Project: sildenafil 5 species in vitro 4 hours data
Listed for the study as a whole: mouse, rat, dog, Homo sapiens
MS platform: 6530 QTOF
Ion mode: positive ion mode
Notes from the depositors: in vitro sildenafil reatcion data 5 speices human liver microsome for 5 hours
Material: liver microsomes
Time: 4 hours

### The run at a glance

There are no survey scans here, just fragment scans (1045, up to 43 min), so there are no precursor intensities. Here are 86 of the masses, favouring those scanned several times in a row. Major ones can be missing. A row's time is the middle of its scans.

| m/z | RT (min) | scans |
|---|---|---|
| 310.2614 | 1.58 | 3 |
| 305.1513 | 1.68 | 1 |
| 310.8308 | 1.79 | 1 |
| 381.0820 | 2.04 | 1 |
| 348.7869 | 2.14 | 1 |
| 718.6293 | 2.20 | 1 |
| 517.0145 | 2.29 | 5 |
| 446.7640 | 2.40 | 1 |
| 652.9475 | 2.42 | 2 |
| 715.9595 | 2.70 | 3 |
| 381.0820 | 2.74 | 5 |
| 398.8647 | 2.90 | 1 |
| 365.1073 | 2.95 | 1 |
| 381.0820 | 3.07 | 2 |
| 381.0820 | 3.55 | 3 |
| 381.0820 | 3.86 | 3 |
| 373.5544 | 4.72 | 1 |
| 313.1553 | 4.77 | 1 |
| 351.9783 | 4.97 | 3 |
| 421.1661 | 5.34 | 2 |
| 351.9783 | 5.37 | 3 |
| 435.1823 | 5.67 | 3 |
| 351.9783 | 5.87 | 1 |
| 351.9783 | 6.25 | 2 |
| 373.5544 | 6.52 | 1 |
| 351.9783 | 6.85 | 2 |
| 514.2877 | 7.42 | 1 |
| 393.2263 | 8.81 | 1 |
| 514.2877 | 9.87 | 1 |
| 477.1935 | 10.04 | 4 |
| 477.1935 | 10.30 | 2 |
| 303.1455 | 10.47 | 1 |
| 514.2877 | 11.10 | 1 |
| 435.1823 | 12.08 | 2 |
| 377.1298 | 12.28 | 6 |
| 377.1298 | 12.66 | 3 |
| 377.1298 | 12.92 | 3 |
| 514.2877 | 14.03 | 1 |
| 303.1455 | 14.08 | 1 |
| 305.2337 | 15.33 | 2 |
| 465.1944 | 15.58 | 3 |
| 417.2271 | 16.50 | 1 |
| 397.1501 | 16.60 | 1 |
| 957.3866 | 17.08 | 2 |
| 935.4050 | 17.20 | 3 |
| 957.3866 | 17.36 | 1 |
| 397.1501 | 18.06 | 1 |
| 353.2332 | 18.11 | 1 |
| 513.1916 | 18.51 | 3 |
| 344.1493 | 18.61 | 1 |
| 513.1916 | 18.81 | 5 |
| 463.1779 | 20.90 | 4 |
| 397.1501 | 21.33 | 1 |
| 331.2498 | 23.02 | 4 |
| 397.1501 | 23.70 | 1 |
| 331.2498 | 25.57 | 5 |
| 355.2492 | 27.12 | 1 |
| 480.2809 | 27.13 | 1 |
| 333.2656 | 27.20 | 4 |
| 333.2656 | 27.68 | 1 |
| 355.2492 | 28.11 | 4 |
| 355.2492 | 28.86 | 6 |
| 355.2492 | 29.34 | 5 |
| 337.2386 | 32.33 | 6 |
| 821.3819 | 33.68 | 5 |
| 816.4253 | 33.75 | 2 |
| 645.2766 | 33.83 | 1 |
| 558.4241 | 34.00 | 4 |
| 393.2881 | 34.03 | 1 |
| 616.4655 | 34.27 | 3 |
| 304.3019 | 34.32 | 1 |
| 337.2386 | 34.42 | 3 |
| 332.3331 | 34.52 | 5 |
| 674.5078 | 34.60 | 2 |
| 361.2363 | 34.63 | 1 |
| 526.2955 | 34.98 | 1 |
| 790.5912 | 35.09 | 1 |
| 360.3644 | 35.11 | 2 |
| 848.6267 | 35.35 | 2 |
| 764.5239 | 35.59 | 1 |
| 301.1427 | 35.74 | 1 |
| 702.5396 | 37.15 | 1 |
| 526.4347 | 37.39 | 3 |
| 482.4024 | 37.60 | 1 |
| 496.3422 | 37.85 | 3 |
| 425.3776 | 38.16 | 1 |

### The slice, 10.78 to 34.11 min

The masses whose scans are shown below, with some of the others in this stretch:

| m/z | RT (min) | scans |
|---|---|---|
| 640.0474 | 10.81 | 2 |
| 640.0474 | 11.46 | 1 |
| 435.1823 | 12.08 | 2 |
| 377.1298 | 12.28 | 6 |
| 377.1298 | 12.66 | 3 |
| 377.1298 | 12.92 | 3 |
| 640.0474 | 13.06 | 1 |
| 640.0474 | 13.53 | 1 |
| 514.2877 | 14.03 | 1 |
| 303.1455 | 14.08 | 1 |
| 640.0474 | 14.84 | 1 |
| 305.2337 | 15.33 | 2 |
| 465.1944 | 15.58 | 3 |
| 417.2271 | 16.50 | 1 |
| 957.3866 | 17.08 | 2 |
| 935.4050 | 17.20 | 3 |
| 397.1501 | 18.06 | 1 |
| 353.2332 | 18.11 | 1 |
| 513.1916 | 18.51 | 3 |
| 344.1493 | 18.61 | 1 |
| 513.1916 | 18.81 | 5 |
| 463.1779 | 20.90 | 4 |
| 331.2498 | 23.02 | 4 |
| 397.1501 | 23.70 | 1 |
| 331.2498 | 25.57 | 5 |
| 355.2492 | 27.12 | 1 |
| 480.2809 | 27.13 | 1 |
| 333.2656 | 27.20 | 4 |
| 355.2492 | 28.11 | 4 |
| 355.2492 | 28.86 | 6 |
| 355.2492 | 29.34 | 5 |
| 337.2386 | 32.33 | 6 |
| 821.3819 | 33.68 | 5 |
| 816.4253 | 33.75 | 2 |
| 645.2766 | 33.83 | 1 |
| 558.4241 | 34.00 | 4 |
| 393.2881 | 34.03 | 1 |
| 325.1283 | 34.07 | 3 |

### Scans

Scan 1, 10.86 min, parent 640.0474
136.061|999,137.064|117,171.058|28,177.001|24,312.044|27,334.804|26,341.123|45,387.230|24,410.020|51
[M+H]+ of C15H24N5O17P3; a weak lead is Nc1ncnc2c1ncn2C1OC(COP(=O)(O)OP(=O)(O)OCC(O)C(O)C(O)C=O)C(O)C1OP(=O)(O)O or something close to it. Likely class: Purine nucleotides.
Peak assignments:
341.123 C10H22N4O7P+
Structure candidates for C15H24N5O17P3 [M+H]+, most likely first:
Nc1ncnc2c1ncn2C1OC(COP(=O)(O)OP(=O)(O)OCC(O)C(O)C(O)C=O)C(O)C1OP(=O)(O)O (0.06)
Nc1ncnc2c1ncn2C1OC(COP(=O)(O)OP(=O)(O)OCC2OC(O)C(O)C2O)C(O)C1OP(=O)(O)O (0.05)
ADP-ribose 2'-phosphate, Nc1ncnc2c1ncn2C1OC(COP(=O)(O)OP(=O)(O)OC2OC(CO)C(O)C2O)C(O)C1OP(=O)(O)O (0.03)
not listed (0.86)

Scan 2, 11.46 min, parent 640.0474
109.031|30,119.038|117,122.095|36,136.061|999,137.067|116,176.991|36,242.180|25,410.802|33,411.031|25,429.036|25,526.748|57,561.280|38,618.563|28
Likely formula C15H24N5O17P3 ([M+H]+, ion C15H25N5O17P3+). A better scan would help confirm this.
Peak assignments:
136.061 C4H10NO4+

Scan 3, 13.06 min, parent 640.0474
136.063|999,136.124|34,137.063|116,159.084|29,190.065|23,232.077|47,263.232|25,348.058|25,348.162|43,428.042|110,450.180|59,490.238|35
[M+H]+ of C15H24N5O17P3; a weak lead is Nc1ncnc2c1ncn2C1OC(COP(=O)(O)OP(=O)(O)OCC(O)C(O)C(O)C=O)C(O)C1OP(=O)(O)O or something close to it. Likely class: Purine nucleotides.
Peak assignments:
136.063 C5H6N5+
Structure candidates for C15H24N5O17P3 [M+H]+, most likely first:
Nc1ncnc2c1ncn2C1OC(COP(=O)(O)OP(=O)(O)OCC(O)C(O)C(O)C=O)C(O)C1OP(=O)(O)O (0.07)
Nc1ncnc2c1ncn2C1OC(COP(=O)(O)OP(=O)(O)OCC2OC(O)C(O)C2O)C(O)C1OP(=O)(O)O (0.05)
ADP-ribose 2'-phosphate, Nc1ncnc2c1ncn2C1OC(COP(=O)(O)OP(=O)(O)OC2OC(CO)C(O)C2O)C(O)C1OP(=O)(O)O (0.03)
not listed (0.85)

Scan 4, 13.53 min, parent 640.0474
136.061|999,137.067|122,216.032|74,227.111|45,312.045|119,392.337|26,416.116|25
[M+H]+ of C15H24N5O17P3; a weak lead is Nc1ncnc2c1ncn2C1OC(COP(=O)(O)OP(=O)(O)OCC(O)C(O)C(O)C=O)C(O)C1OP(=O)(O)O or something close to it. Likely class: Purine nucleotides.
Structure candidates for C15H24N5O17P3 [M+H]+, most likely first:
Nc1ncnc2c1ncn2C1OC(COP(=O)(O)OP(=O)(O)OCC(O)C(O)C(O)C=O)C(O)C1OP(=O)(O)O (0.06)
Nc1ncnc2c1ncn2C1OC(COP(=O)(O)OP(=O)(O)OCC2OC(O)C(O)C2O)C(O)C1OP(=O)(O)O (0.05)
ADP-ribose 2'-phosphate, Nc1ncnc2c1ncn2C1OC(COP(=O)(O)OP(=O)(O)OC2OC(CO)C(O)C2O)C(O)C1OP(=O)(O)O (0.03)
not listed (0.86)

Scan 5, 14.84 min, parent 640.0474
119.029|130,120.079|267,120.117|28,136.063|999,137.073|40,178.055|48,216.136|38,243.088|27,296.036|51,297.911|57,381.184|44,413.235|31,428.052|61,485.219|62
Tentative composition C15H25N5O17P3+. Likely class: Purine nucleotides.
Peak assignments:
296.036 C11H12N3O3P2+
Structure candidates for C15H24N5O17P3 [M+H]+, most likely first:
ADP-ribose 1''-phosphate, Nc1ncnc2c1ncn2C1OC(COP(=O)(O)OP(=O)(O)OCC2OC(OP(=O)(O)O)C(O)C2O)C(O)C1O (0.10)
ADP-ribose 2'-phosphate, Nc1ncnc2c1ncn2C1OC(COP(=O)(O)OP(=O)(O)OC2OC(CO)C(O)C2O)C(O)C1OP(=O)(O)O (0.04)
Nc1ncnc2c1ncn2C1OC(COP(=O)(O)OP(=O)(O)OCC2OC(O)C(O)C2O)C(O)C1OP(=O)(O)O (0.03)
not listed (0.83)

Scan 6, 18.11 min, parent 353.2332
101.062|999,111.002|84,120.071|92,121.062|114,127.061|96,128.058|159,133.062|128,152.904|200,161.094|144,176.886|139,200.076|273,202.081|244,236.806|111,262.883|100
Tentative composition C20H33O5+. Much of the strong signal is not assigned to this ion.

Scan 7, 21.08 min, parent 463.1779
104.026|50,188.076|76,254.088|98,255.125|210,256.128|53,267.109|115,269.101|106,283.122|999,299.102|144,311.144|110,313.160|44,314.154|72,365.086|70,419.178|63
Tentative composition C20H27N6O5S+. A better scan would help confirm this.
Peak assignments:
314.154 C14H24N3O3S+
311.144 C15H23N2O3S+
299.102 C14H13N5O3+•
267.109 C11H15N4O4+
Structure candidates for C20H26N6O5S [M+H]+, most likely first:
CCCc1nc(C)c2c(=O)[nH]c(-c3cc(S(=O)(=O)NCCNC=O)ccc3OCC)nn12 (in silico) (0.11)
not listed (0.89)

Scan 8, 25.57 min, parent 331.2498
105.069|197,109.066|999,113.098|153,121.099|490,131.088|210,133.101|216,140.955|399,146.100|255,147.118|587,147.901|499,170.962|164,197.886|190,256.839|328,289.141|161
Tentative composition C18H35O5+. A better scan would help confirm this. Much of the strong signal is not assigned to this ion.

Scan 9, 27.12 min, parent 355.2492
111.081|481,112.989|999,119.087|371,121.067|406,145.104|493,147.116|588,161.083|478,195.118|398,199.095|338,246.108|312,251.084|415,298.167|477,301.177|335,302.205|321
Composition C20H35O5+; not identified further. A better scan would help confirm this. Much of the strong signal is not assigned to this ion.

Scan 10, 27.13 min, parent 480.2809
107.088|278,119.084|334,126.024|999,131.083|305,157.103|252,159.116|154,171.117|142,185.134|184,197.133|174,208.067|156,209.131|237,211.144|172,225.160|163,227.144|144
Tentative composition C26H42NO5S+. Much of the strong signal is not assigned to this ion.

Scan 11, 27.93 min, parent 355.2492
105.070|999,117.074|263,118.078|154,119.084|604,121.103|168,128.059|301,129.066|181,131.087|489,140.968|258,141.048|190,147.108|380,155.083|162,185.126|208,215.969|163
Tentative composition C20H35O5+. A better scan would help confirm this. Much of the strong signal is not assigned to this ion.

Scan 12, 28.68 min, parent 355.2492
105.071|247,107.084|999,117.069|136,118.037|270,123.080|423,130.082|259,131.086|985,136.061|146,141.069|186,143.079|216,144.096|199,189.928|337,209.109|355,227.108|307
Tentative composition C20H35O5+.

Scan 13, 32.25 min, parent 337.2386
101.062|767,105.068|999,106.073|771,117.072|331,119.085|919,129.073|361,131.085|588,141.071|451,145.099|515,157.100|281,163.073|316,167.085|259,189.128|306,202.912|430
Tentative composition C20H33O4+. Much of the strong signal is not assigned to this ion.

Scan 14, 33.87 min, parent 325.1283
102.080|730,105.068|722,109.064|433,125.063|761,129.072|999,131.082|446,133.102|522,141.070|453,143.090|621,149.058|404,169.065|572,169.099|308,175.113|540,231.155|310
Tentative composition C16H21O7+. Much of the strong signal is not assigned to this ion.

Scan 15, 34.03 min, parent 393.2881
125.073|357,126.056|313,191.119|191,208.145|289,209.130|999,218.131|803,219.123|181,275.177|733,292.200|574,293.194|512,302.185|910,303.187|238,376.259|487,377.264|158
Tentative composition C21H37N4O3+.

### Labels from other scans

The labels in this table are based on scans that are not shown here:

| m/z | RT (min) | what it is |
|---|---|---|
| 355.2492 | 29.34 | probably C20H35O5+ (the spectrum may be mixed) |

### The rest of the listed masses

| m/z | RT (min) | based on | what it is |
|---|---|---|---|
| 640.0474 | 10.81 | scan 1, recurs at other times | tentatively Nc1ncnc2c1ncn2C1OC(COP(=O)(O)OP(=O)(O)OCC(O)C(O)C(O)C=O)C(O)C1OP(=O)(O)O or an isomer, C15H24N5O17P3 [M+H]+ (perhaps background, or a peak's tail) |
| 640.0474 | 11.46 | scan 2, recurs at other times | probably C15H24N5O17P3 [M+H]+ (perhaps background, or a peak's tail) |
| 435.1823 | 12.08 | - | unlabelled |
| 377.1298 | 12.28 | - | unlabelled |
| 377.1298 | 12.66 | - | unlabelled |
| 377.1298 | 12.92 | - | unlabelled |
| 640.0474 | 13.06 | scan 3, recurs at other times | tentatively Nc1ncnc2c1ncn2C1OC(COP(=O)(O)OP(=O)(O)OCC(O)C(O)C(O)C=O)C(O)C1OP(=O)(O)O or an isomer, C15H24N5O17P3 [M+H]+ (perhaps background, or a peak's tail) |
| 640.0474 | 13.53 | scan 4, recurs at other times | tentatively Nc1ncnc2c1ncn2C1OC(COP(=O)(O)OP(=O)(O)OCC(O)C(O)C(O)C=O)C(O)C1OP(=O)(O)O or an isomer, C15H24N5O17P3 [M+H]+ (perhaps background, or a peak's tail) |
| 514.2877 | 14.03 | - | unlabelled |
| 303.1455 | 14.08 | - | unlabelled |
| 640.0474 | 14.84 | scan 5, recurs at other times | tentatively C15H25N5O17P3+ (perhaps background, or a peak's tail) |
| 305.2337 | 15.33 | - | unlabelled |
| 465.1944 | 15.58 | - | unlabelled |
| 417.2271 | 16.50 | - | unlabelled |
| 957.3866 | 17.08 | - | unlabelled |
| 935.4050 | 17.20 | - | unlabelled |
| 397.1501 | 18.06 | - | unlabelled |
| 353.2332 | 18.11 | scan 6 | tentatively C20H33O5+ (the spectrum may be mixed) |
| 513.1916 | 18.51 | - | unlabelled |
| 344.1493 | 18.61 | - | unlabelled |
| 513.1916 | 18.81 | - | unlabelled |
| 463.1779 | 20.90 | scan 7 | tentatively C20H27N6O5S+ |
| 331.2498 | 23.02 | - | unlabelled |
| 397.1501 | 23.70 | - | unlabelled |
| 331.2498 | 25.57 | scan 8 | tentatively C18H35O5+ (the spectrum may be mixed) |
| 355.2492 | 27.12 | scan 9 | probably C20H35O5+ (the spectrum may be mixed) |
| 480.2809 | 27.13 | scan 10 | tentatively C26H42NO5S+ (the spectrum may be mixed) |
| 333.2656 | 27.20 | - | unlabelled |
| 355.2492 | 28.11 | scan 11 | tentatively C20H35O5+ (the spectrum may be mixed) |
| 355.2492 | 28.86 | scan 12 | tentatively C20H35O5+ |
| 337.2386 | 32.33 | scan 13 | tentatively C20H33O4+ (the spectrum may be mixed) |
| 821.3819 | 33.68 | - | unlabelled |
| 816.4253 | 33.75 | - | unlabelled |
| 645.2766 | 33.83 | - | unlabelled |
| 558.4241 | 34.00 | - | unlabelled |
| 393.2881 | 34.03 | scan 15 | tentatively C21H37N4O3+ |
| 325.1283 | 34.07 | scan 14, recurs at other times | tentatively C16H21O7+ (the spectrum may be mixed) (perhaps background, or a peak's tail) |